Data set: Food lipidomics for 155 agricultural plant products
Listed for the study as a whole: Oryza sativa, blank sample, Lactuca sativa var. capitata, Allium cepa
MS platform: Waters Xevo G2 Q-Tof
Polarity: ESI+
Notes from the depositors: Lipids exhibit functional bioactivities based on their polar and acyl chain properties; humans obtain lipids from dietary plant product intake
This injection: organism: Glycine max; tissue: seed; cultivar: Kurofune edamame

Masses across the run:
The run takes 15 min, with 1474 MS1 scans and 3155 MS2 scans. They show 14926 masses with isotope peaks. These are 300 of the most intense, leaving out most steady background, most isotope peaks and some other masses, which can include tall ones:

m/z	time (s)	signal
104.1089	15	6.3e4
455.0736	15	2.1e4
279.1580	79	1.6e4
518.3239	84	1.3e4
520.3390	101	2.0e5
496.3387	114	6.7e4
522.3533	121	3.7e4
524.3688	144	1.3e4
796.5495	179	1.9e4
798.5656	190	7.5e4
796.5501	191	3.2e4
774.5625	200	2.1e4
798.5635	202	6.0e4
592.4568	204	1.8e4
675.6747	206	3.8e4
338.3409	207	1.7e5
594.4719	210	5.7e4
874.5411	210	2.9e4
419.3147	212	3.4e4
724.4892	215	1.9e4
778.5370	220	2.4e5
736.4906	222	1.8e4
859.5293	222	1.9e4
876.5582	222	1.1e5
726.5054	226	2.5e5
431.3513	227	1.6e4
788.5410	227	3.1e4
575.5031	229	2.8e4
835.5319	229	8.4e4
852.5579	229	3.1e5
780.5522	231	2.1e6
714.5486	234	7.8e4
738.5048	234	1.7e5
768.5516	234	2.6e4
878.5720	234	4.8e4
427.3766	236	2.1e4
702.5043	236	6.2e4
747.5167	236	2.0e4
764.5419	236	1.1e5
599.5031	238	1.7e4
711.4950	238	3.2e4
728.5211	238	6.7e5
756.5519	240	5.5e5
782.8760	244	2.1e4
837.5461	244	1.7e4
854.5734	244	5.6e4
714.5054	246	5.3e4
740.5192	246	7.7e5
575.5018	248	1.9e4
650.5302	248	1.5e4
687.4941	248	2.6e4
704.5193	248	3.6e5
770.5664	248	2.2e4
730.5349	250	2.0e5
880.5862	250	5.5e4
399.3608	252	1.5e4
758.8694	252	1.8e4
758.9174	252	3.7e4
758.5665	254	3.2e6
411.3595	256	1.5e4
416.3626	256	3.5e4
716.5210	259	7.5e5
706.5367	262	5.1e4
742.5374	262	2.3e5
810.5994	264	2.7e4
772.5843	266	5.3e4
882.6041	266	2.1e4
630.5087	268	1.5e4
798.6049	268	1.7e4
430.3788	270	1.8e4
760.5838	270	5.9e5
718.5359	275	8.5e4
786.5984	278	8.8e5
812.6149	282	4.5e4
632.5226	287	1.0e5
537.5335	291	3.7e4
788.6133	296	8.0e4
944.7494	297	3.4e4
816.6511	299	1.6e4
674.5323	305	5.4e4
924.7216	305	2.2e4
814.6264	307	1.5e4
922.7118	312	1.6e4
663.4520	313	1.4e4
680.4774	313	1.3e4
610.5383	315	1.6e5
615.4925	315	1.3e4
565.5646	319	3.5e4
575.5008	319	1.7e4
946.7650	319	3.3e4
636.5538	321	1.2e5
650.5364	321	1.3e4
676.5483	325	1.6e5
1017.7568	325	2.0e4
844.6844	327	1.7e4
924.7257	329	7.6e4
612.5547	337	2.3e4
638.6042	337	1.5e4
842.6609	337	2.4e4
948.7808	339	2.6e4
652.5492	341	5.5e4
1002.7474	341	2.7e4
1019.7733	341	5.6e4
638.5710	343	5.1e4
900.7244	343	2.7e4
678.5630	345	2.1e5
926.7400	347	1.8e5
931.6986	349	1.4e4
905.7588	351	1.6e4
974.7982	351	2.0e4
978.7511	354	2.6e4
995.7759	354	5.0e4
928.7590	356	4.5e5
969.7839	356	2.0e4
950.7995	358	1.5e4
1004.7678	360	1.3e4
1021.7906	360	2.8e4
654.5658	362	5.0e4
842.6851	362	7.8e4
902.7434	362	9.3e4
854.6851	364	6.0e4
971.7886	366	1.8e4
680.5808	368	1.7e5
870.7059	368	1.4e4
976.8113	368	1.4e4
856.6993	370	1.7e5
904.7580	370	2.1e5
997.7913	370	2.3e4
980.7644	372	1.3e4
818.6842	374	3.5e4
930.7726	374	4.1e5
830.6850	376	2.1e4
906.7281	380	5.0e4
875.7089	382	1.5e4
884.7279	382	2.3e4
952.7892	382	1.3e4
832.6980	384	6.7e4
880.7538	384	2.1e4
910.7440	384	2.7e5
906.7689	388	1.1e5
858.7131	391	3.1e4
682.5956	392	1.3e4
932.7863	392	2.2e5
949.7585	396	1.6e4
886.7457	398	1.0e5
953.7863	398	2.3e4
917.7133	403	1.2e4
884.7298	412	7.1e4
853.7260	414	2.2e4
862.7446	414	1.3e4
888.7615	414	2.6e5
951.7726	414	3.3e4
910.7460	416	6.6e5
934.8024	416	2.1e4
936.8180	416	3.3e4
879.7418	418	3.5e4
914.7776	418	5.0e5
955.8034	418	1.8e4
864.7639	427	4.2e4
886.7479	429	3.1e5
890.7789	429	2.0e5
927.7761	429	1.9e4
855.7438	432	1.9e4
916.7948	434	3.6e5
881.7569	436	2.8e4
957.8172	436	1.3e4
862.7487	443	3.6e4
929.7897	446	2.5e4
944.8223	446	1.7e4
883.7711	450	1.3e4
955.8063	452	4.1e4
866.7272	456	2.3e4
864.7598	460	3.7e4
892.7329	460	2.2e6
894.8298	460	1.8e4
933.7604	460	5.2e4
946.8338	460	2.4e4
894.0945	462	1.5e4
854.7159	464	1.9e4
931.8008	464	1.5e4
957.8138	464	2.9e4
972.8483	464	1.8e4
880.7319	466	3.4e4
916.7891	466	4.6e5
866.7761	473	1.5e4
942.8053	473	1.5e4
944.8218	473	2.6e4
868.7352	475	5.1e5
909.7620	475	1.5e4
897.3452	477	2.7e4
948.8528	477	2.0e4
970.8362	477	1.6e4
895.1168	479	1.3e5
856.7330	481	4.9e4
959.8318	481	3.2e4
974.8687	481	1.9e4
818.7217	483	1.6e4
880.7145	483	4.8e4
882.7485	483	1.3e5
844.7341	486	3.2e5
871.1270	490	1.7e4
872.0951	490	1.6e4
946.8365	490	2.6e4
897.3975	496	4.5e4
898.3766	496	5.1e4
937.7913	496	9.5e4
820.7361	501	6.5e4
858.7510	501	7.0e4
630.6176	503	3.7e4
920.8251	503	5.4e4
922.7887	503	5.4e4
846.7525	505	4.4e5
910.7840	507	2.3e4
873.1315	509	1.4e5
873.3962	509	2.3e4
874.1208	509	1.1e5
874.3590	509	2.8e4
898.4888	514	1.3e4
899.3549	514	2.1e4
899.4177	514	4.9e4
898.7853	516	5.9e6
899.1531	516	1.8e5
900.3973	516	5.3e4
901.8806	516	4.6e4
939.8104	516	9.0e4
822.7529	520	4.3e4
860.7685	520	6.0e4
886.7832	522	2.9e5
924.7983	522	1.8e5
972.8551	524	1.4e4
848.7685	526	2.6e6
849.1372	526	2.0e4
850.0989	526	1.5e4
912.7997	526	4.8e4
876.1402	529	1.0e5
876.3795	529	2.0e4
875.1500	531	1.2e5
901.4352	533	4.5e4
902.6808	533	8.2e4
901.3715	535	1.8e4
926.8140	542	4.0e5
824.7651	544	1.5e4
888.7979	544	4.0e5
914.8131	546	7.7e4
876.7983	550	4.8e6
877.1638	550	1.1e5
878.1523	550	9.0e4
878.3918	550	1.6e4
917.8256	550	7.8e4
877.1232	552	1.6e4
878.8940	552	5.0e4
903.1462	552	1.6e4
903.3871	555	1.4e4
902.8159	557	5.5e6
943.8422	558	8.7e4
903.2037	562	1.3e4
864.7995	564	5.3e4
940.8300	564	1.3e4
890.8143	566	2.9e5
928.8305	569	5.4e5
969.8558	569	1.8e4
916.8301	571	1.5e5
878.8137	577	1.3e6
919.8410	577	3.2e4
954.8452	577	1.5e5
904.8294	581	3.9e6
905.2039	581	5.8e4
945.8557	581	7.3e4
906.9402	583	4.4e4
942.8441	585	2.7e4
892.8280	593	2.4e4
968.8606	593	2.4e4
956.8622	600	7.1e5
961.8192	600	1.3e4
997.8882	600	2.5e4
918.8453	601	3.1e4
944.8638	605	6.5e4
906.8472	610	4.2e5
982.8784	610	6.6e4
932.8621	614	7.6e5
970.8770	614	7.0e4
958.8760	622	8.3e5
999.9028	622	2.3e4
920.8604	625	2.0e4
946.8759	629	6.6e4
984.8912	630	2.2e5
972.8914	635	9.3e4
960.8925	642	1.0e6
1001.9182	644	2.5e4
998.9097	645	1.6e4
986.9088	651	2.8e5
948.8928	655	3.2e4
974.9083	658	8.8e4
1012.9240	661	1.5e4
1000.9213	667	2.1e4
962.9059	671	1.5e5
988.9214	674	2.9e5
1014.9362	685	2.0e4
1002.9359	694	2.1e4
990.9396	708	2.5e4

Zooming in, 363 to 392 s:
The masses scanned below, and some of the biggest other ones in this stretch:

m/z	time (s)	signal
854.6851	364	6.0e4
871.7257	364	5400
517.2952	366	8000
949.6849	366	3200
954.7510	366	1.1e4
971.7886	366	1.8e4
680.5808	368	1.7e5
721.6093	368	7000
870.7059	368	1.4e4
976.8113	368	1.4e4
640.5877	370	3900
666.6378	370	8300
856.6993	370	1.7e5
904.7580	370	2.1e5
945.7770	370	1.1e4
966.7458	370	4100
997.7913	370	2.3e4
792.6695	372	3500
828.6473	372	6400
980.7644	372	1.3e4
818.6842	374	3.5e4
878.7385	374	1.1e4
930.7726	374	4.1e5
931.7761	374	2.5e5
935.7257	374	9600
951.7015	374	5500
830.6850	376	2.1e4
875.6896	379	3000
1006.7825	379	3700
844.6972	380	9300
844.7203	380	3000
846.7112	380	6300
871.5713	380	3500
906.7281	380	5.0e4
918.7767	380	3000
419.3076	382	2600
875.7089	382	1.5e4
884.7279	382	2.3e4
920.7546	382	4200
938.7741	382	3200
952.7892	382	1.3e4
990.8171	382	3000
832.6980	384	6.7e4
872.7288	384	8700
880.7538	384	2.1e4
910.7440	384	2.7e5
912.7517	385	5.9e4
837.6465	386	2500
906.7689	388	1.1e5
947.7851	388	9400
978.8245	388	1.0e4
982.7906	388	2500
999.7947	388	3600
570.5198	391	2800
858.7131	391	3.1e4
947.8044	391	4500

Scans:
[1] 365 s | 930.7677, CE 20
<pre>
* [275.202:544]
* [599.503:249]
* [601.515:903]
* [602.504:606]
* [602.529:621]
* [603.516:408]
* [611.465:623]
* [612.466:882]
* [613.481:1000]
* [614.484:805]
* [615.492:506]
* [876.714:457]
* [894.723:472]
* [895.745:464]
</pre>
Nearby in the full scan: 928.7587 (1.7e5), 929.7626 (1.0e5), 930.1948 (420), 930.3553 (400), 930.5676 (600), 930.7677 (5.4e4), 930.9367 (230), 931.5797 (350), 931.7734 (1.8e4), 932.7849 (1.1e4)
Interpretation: Tentative composition C57H102NO8+. What was isolated is the M+2 isotope of that ion.

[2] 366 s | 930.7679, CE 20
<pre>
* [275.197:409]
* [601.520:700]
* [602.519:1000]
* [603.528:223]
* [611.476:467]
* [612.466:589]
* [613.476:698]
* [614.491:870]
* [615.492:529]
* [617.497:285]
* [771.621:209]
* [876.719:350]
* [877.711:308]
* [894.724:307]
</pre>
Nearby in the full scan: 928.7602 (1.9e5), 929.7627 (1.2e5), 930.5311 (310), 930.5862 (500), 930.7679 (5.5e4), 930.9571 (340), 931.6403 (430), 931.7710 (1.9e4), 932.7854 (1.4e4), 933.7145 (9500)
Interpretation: Tentative composition C57H102NO8+. What was isolated is the M+2 isotope of that ion. (p = 0.86)

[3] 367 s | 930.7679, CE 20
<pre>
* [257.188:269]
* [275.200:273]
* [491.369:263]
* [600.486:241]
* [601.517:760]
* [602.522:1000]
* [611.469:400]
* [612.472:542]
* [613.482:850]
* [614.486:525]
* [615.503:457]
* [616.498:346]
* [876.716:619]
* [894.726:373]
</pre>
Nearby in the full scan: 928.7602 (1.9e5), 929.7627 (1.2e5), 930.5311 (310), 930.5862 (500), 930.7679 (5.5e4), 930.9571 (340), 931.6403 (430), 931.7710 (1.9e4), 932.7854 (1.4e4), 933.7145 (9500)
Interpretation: The ion is C57H104NO8+. This scan alone may not settle the call. (p = 0.95)

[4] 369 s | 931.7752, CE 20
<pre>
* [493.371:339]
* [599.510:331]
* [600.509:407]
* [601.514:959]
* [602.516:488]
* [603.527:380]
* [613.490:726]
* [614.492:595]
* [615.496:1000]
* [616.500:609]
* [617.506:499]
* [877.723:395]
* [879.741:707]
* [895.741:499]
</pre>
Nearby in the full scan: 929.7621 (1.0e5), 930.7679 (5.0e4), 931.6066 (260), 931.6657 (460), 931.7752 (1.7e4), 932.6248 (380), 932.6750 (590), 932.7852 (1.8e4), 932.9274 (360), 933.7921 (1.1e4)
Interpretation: The ion is C57H104NO8+. What was isolated is the M+1 isotope of that ion. (p = 0.96)

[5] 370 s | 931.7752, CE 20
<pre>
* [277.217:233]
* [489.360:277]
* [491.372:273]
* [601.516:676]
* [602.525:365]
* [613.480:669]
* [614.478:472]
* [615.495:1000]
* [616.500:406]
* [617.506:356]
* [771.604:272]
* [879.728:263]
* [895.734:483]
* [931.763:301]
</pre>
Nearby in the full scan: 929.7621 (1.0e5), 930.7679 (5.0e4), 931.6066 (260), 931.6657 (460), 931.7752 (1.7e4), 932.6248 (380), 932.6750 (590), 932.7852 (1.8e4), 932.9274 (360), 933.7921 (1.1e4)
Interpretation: The ion is C57H104NO8+. What was isolated is the M+1 isotope of that ion. (p = 0.96)

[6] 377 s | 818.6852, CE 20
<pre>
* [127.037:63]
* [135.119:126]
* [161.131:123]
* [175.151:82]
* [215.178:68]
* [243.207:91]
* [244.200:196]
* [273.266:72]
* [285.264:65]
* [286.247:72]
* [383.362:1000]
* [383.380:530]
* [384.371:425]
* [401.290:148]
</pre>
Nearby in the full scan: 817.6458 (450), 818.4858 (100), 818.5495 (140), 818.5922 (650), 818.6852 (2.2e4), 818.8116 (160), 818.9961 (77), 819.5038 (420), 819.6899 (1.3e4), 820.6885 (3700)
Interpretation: Tentative composition C50H92NO7+. This scan alone may not settle the call. Much of the strong signal is not assigned to this ion.

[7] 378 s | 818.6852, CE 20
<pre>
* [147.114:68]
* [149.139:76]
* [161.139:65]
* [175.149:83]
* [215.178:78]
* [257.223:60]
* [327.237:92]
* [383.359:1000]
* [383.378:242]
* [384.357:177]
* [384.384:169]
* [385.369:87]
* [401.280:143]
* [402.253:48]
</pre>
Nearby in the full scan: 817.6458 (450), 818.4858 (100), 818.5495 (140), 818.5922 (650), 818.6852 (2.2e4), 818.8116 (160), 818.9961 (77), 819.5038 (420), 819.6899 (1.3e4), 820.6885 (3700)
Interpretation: The ion is C50H92NO7+. This scan alone may not settle the call. Much of the strong signal is not assigned to this ion.

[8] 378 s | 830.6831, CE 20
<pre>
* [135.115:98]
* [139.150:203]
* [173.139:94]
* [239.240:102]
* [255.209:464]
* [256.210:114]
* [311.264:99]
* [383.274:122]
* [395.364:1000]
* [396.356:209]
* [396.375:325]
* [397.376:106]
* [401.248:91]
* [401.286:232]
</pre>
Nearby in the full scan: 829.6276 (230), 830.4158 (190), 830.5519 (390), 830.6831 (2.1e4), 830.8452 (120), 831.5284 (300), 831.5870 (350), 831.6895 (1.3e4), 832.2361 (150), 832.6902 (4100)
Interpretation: The ion is C51H92NO7+. This scan alone may not settle the call.

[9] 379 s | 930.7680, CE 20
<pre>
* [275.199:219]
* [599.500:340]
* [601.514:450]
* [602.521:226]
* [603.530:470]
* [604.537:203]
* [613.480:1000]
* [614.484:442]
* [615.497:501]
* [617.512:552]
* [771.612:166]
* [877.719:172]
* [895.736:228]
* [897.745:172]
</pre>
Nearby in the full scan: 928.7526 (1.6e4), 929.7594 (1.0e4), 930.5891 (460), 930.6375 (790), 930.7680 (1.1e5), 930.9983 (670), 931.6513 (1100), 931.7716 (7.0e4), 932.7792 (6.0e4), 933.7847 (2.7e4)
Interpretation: Likely formula C57H100O8 ([M+NH4]+, ion C57H104NO8+). (p = 0.93) Likely class: Glycerolipids.

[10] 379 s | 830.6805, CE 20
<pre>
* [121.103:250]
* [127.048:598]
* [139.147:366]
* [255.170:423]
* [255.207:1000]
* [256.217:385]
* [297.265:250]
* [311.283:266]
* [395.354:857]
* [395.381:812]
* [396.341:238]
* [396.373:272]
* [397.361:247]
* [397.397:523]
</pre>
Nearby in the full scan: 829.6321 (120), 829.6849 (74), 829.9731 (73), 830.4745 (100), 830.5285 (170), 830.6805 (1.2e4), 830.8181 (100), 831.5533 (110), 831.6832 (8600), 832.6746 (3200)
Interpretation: The ion is C51H92NO7+. This scan alone may not settle the call.

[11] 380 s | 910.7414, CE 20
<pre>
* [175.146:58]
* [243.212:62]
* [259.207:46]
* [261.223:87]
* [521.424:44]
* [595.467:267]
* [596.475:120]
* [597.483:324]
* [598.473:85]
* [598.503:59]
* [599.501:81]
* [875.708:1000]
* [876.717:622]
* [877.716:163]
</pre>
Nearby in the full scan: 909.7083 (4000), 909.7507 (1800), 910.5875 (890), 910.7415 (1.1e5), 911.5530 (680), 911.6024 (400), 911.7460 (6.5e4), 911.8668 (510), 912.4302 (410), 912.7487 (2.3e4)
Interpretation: Tentative composition C57H100NO7+.

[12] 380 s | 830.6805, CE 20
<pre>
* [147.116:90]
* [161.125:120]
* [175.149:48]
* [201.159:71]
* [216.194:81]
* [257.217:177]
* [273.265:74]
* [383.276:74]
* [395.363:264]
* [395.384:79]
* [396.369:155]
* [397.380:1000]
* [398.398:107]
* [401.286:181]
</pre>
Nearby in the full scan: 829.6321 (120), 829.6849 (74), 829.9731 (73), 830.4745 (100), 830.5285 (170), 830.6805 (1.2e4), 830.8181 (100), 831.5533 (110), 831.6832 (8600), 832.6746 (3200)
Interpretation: Tentative composition C51H92NO7+. This scan alone may not settle the call.

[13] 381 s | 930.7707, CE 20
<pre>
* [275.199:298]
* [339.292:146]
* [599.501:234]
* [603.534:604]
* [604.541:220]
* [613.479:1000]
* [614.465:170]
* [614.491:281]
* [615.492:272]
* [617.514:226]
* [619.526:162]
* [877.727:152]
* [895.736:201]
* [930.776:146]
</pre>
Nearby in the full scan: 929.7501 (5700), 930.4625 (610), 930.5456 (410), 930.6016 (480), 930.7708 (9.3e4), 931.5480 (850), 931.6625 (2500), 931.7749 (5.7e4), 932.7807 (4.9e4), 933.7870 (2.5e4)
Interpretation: Likely formula C57H100O8 ([M+NH4]+, ion C57H104NO8+). (p = 0.94)

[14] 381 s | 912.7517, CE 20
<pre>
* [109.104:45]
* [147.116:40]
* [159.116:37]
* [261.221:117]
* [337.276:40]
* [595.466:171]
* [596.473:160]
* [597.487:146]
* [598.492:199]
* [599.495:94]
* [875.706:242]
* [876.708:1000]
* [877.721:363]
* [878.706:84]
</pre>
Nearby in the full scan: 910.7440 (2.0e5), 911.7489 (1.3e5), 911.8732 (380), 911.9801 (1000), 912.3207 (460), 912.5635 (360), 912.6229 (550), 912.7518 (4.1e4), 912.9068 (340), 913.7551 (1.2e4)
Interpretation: The ion is C57H100NO7+. What was isolated is the M+2 isotope of that ion. (p = 0.92)

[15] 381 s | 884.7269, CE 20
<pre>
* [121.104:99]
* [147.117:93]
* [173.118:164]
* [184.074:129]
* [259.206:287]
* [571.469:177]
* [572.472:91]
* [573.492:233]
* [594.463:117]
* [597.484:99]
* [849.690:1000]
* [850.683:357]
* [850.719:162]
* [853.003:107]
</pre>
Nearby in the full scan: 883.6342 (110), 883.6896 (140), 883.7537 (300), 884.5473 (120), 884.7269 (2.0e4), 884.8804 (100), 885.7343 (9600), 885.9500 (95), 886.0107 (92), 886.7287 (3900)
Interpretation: The ion is C55H98NO7+. This scan alone may not settle the call.

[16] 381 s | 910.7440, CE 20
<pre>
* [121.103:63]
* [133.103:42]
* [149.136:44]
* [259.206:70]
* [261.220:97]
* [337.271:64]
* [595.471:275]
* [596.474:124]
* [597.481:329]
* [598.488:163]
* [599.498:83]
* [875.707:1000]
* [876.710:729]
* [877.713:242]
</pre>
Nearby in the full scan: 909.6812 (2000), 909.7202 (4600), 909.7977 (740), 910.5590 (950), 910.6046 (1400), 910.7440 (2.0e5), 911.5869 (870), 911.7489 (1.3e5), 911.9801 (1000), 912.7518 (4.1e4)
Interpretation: The ion is C57H100NO7+. This scan alone may not settle the call.

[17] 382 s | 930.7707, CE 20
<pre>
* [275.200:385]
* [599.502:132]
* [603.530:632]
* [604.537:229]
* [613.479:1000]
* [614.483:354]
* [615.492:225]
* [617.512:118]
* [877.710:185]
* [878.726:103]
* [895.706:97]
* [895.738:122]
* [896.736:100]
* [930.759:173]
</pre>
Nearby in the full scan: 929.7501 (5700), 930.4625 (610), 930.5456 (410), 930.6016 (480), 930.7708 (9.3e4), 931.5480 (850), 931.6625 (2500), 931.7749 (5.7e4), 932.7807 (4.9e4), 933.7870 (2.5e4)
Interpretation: Likely formula C57H100O8 ([M+NH4]+, ion C57H104NO8+). (p = 0.95)

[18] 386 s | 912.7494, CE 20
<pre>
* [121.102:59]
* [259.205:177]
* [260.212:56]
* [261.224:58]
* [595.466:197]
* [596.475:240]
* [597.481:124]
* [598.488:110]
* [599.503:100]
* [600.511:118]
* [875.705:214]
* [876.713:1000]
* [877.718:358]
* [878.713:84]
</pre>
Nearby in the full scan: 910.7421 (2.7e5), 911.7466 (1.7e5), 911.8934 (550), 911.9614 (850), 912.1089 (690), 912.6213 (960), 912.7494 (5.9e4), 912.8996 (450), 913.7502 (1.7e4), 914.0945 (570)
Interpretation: Tentative composition C57H100NO7+. What was isolated is the M+2 isotope of that ion. (p = 0.90)

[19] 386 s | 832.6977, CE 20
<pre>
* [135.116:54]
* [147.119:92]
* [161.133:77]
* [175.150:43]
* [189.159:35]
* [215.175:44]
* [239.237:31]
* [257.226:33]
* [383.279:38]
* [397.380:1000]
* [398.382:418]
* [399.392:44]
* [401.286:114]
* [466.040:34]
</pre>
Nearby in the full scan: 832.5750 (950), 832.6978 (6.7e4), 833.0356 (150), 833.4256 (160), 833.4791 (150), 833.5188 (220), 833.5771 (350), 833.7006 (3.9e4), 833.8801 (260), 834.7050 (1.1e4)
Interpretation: The ion is C51H94NO7+. This scan alone may not settle the call.

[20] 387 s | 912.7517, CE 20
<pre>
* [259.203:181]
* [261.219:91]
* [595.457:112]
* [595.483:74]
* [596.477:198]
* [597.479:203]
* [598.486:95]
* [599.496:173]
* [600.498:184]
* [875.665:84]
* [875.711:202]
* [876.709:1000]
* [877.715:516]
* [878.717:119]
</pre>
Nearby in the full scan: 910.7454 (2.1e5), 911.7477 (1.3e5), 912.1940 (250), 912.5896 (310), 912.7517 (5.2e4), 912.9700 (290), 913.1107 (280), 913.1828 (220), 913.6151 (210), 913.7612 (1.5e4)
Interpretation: The ion is C57H100NO7+. (p = 0.91) Likely class: Glycerolipids. What was isolated is the M+2 isotope of that ion.

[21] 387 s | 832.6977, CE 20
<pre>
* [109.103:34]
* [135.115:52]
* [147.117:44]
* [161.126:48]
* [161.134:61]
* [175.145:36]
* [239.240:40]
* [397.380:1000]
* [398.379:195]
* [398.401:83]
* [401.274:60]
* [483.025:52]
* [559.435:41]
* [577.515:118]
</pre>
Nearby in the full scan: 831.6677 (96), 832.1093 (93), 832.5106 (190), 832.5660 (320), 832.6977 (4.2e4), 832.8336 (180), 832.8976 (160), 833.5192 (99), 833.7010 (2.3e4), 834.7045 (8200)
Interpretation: The ion is C51H94NO7+. This scan alone may not settle the call.

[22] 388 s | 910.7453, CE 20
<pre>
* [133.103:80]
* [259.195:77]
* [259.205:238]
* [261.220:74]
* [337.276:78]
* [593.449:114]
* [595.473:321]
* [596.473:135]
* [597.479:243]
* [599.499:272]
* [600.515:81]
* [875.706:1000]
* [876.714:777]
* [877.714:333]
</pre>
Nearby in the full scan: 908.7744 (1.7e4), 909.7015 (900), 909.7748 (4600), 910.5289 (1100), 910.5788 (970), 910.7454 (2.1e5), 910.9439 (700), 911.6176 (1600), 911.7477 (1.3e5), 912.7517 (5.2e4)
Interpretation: The ion is C57H100NO7+. This scan alone may not settle the call.

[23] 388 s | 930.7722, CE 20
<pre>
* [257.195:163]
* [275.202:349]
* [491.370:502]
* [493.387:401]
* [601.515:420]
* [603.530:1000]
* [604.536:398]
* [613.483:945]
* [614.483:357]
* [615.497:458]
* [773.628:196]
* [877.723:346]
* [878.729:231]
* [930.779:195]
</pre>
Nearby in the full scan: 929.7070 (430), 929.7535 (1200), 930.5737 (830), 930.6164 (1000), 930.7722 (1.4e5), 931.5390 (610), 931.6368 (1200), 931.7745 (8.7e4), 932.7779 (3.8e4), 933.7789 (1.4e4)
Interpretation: Tentative composition C57H104NO8+. This scan alone may not settle the call. (p = 0.90)

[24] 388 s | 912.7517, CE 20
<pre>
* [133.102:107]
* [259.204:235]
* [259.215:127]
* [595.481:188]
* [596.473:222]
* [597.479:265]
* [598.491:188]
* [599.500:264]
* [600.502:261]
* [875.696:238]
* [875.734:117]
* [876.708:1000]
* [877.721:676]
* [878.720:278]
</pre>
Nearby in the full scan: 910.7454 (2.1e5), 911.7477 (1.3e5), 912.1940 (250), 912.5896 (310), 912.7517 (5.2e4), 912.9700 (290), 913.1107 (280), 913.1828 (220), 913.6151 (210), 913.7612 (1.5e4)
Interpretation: The ion is C57H100NO7+. What was isolated is the M+2 isotope of that ion. (p = 0.92)

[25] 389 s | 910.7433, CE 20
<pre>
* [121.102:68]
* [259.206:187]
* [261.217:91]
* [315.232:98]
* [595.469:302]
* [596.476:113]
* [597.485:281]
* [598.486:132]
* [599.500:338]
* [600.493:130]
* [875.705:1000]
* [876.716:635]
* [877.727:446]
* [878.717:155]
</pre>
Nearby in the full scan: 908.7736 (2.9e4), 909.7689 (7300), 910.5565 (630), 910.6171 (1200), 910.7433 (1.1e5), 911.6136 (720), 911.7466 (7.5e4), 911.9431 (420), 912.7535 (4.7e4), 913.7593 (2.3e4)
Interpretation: The ion is C57H100NO7+. (p = 0.99) Likely class: Glycerolipids.

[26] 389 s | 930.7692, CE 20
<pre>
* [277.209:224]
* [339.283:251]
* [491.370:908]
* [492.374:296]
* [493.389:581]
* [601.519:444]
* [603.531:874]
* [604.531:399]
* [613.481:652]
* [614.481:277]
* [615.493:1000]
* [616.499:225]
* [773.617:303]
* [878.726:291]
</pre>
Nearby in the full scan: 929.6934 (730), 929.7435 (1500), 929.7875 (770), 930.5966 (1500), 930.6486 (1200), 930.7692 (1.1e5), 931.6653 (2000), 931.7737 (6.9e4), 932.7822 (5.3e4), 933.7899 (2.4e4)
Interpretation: The ion is C57H104NO8+. (p = 0.94) Likely class: Glycerolipids.

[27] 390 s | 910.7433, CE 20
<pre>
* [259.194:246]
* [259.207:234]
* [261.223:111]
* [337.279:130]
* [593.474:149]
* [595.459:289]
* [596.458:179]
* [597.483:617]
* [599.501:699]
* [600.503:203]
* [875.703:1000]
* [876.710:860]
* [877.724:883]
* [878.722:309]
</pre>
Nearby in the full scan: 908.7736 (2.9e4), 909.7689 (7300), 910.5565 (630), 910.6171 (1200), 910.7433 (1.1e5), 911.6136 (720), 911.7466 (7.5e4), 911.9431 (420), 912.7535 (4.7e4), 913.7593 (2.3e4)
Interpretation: The ion is C57H100NO7+.

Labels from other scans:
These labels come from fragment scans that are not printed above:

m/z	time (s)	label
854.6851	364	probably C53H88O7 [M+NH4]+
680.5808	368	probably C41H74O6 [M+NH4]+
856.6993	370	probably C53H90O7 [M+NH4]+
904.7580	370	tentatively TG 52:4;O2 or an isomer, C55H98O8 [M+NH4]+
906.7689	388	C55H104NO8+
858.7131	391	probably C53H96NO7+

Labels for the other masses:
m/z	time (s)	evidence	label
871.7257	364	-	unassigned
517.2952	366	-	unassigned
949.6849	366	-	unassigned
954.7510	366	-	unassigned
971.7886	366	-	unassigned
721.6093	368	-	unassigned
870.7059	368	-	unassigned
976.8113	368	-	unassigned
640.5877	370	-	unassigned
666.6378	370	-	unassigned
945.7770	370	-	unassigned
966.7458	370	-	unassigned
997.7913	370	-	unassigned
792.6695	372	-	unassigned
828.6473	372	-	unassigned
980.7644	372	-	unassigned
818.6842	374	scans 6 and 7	tentatively C50H92NO7+ (the spectrum may be mixed)
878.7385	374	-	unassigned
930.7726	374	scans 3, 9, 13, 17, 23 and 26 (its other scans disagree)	probably C57H100O8 [M+NH4]+
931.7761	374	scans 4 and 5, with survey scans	probably an isotope peak of 930.7726
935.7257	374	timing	probably [M+Na]+ of the molecule that gives 930.7726 (C57H100O8)
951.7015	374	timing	probably [M+K]+ of the molecule that gives 930.7726 (C57H100O8)
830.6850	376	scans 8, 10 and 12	probably C51H92NO7+
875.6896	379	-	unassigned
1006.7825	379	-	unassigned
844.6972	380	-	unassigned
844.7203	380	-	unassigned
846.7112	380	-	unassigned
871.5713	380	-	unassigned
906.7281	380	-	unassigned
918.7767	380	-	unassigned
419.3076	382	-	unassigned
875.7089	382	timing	probably an in-source fragment of the molecule that gives 910.7440 (tentatively C57H100NO7+)
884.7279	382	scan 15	probably C55H98NO7+
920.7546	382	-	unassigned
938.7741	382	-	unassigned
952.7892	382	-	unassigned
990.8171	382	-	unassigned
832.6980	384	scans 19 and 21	probably C51H94NO7+
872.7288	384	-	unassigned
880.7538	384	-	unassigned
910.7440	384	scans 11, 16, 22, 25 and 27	tentatively C57H100NO7+
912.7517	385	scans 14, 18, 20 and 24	perhaps an isotope peak of C57H100NO7+
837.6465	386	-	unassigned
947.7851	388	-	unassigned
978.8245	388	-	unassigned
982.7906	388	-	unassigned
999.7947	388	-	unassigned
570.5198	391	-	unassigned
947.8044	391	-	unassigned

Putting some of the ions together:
- At 374 s, 3 masses probably come from one molecule, C57H100O8: 930.7726 [M+NH4]+, 935.7257 [M+Na]+ and 951.7015 [M+K]+.